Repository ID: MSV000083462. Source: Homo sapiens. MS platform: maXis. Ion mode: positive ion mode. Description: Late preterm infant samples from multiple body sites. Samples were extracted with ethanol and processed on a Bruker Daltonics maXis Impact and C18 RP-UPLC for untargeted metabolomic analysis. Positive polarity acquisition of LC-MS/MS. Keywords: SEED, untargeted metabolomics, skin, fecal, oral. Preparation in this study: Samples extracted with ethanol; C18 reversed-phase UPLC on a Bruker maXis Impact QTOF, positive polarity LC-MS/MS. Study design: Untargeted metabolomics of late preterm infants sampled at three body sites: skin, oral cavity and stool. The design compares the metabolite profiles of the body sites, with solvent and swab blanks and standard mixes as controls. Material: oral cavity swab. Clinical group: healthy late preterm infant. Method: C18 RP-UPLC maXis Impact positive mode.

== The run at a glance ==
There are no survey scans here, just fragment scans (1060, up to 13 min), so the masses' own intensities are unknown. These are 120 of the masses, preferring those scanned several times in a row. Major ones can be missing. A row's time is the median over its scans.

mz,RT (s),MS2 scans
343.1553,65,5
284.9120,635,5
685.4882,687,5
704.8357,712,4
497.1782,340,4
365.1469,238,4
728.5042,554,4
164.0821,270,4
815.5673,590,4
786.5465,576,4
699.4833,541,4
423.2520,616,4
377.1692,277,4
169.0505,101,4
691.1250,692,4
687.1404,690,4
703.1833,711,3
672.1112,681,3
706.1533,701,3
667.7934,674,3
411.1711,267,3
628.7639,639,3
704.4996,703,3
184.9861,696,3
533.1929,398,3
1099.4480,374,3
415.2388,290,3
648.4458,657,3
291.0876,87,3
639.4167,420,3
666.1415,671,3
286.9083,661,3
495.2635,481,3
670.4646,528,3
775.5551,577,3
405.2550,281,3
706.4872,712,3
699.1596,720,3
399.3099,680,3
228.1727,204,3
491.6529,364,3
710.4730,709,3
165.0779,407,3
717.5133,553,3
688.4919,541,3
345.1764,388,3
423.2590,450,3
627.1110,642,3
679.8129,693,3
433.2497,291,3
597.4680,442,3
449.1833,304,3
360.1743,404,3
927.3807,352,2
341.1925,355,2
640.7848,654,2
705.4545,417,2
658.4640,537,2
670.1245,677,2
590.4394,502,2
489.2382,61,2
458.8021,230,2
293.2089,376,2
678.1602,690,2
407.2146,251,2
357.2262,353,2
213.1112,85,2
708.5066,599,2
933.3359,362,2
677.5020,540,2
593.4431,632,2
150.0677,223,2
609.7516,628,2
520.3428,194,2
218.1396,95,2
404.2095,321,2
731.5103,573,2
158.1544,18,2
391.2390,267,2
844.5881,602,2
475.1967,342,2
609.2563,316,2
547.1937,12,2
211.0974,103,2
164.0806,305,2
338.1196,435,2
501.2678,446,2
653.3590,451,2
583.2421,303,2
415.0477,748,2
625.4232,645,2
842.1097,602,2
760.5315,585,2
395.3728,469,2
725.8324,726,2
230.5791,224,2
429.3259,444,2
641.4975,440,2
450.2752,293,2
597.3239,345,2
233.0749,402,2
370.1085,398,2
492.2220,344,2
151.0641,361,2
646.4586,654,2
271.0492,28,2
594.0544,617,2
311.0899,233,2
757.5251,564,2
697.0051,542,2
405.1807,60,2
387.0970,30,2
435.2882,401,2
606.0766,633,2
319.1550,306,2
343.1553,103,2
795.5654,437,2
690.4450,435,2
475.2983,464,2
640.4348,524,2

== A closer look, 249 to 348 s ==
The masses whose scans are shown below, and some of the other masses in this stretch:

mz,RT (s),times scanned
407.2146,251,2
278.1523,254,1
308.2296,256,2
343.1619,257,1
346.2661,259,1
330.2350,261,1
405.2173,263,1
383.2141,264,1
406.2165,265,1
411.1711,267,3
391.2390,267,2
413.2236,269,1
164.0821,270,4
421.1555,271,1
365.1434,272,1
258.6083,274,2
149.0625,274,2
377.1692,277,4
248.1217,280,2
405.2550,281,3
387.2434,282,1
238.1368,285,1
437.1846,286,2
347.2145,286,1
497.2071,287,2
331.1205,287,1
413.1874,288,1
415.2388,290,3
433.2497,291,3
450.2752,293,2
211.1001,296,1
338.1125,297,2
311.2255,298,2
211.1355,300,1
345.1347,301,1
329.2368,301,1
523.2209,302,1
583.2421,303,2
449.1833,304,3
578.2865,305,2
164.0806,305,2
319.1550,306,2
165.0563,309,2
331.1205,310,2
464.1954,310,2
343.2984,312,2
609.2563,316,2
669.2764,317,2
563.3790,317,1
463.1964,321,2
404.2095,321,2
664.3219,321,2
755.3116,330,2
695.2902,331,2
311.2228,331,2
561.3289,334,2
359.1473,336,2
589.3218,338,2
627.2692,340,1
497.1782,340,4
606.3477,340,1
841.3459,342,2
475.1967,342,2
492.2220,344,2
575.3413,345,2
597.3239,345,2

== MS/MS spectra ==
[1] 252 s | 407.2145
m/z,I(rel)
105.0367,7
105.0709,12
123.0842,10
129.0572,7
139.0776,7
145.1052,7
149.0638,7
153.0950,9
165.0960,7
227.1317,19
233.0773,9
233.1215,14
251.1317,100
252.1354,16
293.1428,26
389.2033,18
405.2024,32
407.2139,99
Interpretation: Candidate ion formulas, none certain: C22H29F2N2O3+, score 0.85. Top candidate: [M+H]+ of C22H28F2N2O3. Assuming C22H29F2N2O3+: fragment formulas: 389.2033 C22H27F2N2O2+, 233.0773 C14H11F2O+, 139.0776 C5H12FO3+, 105.0367 C4H6FO2+. Neutral losses: H2O to 389.2033.

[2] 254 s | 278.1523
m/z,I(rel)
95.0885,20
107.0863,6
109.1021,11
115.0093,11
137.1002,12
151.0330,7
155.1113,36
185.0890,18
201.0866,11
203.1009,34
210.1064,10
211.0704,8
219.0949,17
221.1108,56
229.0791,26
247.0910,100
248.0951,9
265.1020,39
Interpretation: Ion formula C17H21NNaO+; adduct and structure open. This ion alone may not settle the call. Some main peaks are unassigned, so the spectrum may be mixed.

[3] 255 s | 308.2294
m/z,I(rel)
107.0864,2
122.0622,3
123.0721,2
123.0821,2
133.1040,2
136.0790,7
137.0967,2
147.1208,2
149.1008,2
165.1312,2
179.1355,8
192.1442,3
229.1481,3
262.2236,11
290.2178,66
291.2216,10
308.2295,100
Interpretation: Neutral losses: H2O to 290.2178, CH2O2 to 262.2236.

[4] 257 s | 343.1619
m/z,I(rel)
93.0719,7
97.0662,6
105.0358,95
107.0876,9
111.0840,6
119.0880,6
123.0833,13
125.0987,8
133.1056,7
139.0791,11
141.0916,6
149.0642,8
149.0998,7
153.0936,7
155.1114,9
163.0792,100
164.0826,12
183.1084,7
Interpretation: Low-mass fragments fit 107.0876 C8H11+, 93.0719 C7H9+.

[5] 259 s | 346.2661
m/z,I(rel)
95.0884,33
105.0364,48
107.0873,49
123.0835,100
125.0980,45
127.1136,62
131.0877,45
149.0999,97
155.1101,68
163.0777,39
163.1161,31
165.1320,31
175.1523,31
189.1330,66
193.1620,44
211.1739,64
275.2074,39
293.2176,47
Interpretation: Low-mass fragments fit 127.1136 C8H15O+, 125.0980 C8H13O+, 107.0873 C8H11+.

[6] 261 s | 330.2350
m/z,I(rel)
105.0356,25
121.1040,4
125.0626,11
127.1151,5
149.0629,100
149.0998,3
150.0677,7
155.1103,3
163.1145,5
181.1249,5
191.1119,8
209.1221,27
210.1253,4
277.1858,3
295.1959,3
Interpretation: Best ion formula, uncertain: C16H32N3O4+. The call may need more than this one scan. Some main peaks are unassigned, so the spectrum may be mixed.

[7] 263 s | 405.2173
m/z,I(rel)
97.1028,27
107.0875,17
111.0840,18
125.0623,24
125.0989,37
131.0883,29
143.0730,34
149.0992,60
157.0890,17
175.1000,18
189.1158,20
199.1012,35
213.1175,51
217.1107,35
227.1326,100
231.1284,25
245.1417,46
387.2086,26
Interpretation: Best ion formula, uncertain: C19H33O9+. This scan alone may not settle the call. Some main peaks are unassigned, so the spectrum may be mixed.

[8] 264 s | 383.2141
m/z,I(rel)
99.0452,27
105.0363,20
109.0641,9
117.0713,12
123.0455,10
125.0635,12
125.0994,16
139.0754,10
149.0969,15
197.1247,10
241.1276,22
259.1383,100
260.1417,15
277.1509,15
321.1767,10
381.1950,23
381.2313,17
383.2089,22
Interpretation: No confident match or formula.

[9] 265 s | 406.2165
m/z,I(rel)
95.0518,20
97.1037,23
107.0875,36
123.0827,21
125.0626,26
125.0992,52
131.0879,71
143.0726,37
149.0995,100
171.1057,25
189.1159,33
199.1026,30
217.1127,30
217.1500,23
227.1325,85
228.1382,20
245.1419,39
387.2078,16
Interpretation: Low-mass fragments fit 107.0875 C8H11+.

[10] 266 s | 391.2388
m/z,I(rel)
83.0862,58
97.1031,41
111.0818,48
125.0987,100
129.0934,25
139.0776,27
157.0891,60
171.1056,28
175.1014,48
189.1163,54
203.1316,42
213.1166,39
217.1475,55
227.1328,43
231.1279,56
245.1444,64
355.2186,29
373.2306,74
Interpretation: Neutral losses: H2O to 373.2306, 2 H2O to 355.2186. Low-mass fragments fit 97.1031 C7H13+, 83.0862 C6H11+.

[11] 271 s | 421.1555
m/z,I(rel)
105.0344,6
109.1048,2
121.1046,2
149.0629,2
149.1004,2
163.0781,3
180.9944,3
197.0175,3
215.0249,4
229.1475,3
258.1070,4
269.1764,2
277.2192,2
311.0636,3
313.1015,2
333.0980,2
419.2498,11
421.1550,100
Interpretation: Unassigned.

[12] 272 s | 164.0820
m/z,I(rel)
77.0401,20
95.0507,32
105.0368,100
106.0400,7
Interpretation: Best ion formula, uncertain: C8H10N3O+. Some main peaks are unassigned, so the spectrum may be mixed.

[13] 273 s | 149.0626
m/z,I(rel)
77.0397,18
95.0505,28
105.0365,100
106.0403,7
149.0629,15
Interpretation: Candidate ion formulas, none certain: C6H13O2S+, score 0.61. Assuming C6H13O2S+: fragment formulas: 105.0365 C4H9OS+, 95.0505 C6H7O+, 77.0397 C6H5+.

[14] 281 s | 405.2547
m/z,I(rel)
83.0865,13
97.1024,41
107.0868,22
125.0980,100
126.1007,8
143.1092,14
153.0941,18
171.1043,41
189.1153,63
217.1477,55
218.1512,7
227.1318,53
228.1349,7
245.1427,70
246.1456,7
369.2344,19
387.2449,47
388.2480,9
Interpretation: Best ion formula, uncertain: C20H37O8+.

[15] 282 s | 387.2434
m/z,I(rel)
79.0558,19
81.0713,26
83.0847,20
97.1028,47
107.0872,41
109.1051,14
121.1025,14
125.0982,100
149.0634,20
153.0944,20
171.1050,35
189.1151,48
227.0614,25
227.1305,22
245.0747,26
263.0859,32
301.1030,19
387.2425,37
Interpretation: Ion formula C20H35O7+; adduct and structure open.
Peaks: 387.2425: precursor | 227.1305: C12H19O4+ | 125.0982: C8H13O+ | 121.1025: C9H13+ | 107.0872: C8H11+ | 97.1028: C7H13+ | 83.0847: C6H11+ | 81.0713: C6H9+ | 79.0558: C6H7+

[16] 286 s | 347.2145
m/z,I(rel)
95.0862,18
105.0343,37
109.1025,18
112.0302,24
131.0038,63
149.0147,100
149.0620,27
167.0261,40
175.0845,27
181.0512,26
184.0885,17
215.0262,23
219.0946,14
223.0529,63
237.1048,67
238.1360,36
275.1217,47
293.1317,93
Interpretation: Low-mass fragments fit 109.1025 C8H13+, 95.0862 C7H11+.

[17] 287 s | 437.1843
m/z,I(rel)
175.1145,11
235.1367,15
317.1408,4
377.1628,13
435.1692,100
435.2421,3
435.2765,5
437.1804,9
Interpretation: Best ion formula, uncertain: C20H30NaO9+. This scan alone may not settle the call. Some main peaks are unassigned, so the spectrum may be mixed.

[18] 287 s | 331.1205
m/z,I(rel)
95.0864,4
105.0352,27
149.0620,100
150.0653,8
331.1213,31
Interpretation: Best ion formula, uncertain: C18H19O6+. This scan alone may not settle the call. Some main peaks are unassigned, so the spectrum may be mixed.

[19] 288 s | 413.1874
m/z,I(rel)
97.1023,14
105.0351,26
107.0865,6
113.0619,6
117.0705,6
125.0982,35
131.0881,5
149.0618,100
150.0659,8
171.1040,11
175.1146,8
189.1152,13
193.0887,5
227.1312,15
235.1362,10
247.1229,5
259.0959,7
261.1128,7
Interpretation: Low-mass fragments fit 125.0982 C8H13O+, 107.0865 C8H11+, 97.1023 C7H13+.

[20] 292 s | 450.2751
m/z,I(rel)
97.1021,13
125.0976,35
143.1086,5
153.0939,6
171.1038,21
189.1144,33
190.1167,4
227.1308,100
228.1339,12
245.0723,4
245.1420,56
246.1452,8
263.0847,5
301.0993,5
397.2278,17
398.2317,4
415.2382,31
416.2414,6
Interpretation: Ion formula C21H40NO9+; adduct and structure open. Class: Glycerolipids.
Peaks: 415.2382: C21H35O8+ loss of H2O + NH3 | 143.1086: C8H15O2+ | 125.0976: C8H13O+ | 97.1021: C7H13+

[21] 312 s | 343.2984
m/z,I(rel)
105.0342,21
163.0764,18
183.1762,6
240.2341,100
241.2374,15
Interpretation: Ion formula C19H39N2O3+; adduct and structure open. Class: Carboxylic acids and derivatives.
Peaks: 240.2341: C15H30NO+ | 183.1762: C12H23O+ | 163.0764: C10H11O2+ | 105.0342: C7H5O+

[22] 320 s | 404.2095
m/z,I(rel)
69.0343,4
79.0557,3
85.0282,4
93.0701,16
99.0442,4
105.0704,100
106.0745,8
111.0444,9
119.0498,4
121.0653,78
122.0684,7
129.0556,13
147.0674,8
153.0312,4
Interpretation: C22H30NO6+; most likely C22H26O6 as [M+NH4]+. No structure assigned.
Peaks: 129.0556: C6H9O3+ | 121.0653: C8H9O+ | 111.0444: C6H7O2+ | 105.0704: C8H9+ | 93.0701: C7H9+
Chance of each structure for C22H26O6 [M+NH4]+: Cc1ccc(C2OC3COC(c4ccc(C)cc4)OC3C(C(O)CO)O2)cc1 (0.47) | Cc1ccc(C2OCC(C(O)C(O)C3COC(c4ccc(C)cc4)O3)O2)cc1 (0.09) | Cc1ccccc1C1OC2COC(c3ccccc3C)OC2C(C(O)CO)O1 (0.04) | Cc1ccc(C2OCC(C3OC(c4ccc(C)cc4)OC3C(O)CO)O2)cc1 (0.03) | not listed (0.37)

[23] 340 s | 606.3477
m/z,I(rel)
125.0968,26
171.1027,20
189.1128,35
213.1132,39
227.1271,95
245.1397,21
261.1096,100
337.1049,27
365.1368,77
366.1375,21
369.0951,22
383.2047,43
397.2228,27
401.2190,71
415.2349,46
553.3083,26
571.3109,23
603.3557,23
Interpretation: Ion formula C29H52NO12+; adduct and structure open. Class: Glycerolipids. This scan alone may not settle the call.
Peaks: 571.3109: C29H47O11+ loss of H2O + NH3 | 415.2349: C21H35O8+ | 401.2190: C20H33O8+ | 397.2228: C21H33O7+ | 383.2047: C20H31O7+ | 261.1096: C15H17O4+ | 245.1397: C12H21O5+ | 227.1271: C12H19O4+ | 213.1132: C11H17O4+ | 189.1128: C9H17O4+ | 171.1027: C9H15O3+ | 125.0968: C8H13O+

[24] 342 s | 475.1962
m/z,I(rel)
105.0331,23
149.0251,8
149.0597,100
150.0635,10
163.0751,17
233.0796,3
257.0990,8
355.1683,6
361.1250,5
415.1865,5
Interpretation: C25H31O9+; most likely C25H30O9 as [M+H]+. No structure assigned. Class: Benzene and substituted derivatives. This ion alone may not settle the call.
Peaks: 361.1250: C19H21O7+ | 257.0990: C19H13O+ | 163.0751: C10H11O2+ | 149.0597: C9H9O2+ | 149.0251: C8H5O3+ | 105.0331: C7H5O+

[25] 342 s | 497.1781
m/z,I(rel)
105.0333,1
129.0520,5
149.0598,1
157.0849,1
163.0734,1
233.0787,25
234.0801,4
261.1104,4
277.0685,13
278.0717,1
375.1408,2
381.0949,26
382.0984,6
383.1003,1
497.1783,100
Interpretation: Appears at about the same time as scan 24, and together they fit one molecule, C25H30O9, as [M+H]+ there and [M+Na]+ here. That would make the ion C25H30NaO9+.
Peaks: 497.1783: precursor | 381.0949: C19H18NaO7+ | 149.0598: C9H9O2+ | 129.0520: C4H10NaO3+ | 105.0333: C7H5O+

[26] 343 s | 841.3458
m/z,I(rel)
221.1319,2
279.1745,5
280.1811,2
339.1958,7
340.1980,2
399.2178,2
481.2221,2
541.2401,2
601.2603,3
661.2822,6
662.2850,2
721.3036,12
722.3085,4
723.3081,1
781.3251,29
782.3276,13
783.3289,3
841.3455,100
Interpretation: Neutral losses: C2H4O2 to 781.3251, C6H12O6 to 661.2822.

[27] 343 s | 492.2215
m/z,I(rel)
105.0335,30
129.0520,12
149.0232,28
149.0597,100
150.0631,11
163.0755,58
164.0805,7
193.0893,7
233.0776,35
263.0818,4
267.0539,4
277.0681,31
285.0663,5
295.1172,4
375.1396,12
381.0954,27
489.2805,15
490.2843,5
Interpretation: Appears at about the same time as scan 24, and together they fit one molecule, C25H30O9, as [M+H]+ there and [M+NH4]+ here. The ion is then C25H34NO9+.
Peaks: 277.0681: C14H13O6+ | 163.0755: C10H11O2+ | 149.0597: C9H9O2+ | 149.0232: C8H5O3+ | 105.0335: C7H5O+

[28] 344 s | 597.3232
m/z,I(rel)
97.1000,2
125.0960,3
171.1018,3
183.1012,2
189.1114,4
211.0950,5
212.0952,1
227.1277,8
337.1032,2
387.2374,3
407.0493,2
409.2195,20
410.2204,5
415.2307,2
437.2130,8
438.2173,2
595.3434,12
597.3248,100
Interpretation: Best ion formula, uncertain: C29H50NaO11+.
Peaks: 597.3248: precursor | 437.2130: C21H34NaO8+ | 189.1114: C9H17O4+ | 171.1018: C9H15O3+ | 125.0960: C8H13O+ | 97.1000: C7H13+

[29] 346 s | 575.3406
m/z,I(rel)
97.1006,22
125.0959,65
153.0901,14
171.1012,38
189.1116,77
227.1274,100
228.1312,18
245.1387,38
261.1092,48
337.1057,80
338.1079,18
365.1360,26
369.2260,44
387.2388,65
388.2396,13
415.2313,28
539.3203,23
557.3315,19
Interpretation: Best ion formula, uncertain: C29H51O11+.
Peaks: 557.3315: C29H49O10+ loss of H2O | 539.3203: C29H47O9+ loss of 2 H2O | 415.2313: C21H35O8+ | 387.2388: C20H35O7+ | 369.2260: C20H33O6+ | 245.1387: C12H21O5+ | 227.1274: C12H19O4+ | 189.1116: C9H17O4+ | 171.1012: C9H15O3+ | 153.0901: C9H13O2+ | 125.0959: C8H13O+ | 97.1006: C7H13+

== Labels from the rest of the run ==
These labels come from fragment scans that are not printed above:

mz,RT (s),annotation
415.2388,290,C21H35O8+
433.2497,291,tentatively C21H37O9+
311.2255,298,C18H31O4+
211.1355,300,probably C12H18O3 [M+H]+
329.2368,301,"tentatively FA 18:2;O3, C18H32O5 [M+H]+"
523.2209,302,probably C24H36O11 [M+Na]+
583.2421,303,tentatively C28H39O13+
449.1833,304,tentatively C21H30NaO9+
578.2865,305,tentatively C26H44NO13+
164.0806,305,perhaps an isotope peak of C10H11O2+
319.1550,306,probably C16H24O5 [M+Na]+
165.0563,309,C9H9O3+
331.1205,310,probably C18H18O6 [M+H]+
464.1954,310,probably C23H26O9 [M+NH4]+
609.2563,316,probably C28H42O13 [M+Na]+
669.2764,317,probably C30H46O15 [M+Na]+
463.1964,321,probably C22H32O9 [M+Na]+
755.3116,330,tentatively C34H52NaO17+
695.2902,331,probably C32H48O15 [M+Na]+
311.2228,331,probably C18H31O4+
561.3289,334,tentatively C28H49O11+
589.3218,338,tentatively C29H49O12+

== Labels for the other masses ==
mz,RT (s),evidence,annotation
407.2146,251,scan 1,not assigned
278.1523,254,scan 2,probably C17H21NNaO+ (the spectrum may be mixed)
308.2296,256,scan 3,not assigned
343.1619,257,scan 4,not assigned
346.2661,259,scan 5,not assigned
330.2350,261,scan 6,tentatively C16H32N3O4+ (the spectrum may be mixed)
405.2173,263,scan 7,tentatively C19H33O9+ (the spectrum may be mixed)
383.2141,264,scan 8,not assigned
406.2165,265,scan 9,not assigned
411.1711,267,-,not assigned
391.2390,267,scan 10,not assigned
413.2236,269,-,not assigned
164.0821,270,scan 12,tentatively C8H10N3O+ (the spectrum may be mixed)
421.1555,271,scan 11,not assigned
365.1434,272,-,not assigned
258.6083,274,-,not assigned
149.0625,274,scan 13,not assigned
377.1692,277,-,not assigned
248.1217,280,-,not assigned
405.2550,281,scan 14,tentatively C20H37O8+
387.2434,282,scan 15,C20H35O7+
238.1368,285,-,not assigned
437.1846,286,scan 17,tentatively C20H30NaO9+ (the spectrum may be mixed)
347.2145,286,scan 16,not assigned
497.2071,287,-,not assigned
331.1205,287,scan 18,tentatively C18H19O6+ (the spectrum may be mixed)
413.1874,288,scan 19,not assigned
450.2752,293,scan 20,C21H40NO9+
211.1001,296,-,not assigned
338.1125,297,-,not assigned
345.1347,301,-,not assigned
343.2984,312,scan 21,C19H39N2O3+
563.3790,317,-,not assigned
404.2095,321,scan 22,probably C22H26O6 [M+NH4]+
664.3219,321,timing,probably [M+NH4]+ of the molecule that gives 669.2764 (C30H46O15)
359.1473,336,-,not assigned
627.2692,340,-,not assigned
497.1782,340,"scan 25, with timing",probably [M+Na]+ of the molecule that gives 475.1967 (C25H30O9)
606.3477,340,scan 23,probably C29H52NO12+
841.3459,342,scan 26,not assigned
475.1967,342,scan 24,probably C25H30O9 [M+H]+
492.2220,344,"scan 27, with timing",probably [M+NH4]+ of the molecule that gives 475.1967 (C25H30O9)
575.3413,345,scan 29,tentatively C29H51O11+
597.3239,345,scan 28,tentatively C29H50NaO11+

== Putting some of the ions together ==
- At 317 s, 2 masses probably come from one molecule, C30H46O15: 669.2764 [M+Na]+ and 664.3219 [M+NH4]+.
- At 342 s, 3 masses probably come from one molecule, C25H30O9: 475.1967 [M+H]+, 497.1782 [M+Na]+ and 492.2220 [M+NH4]+.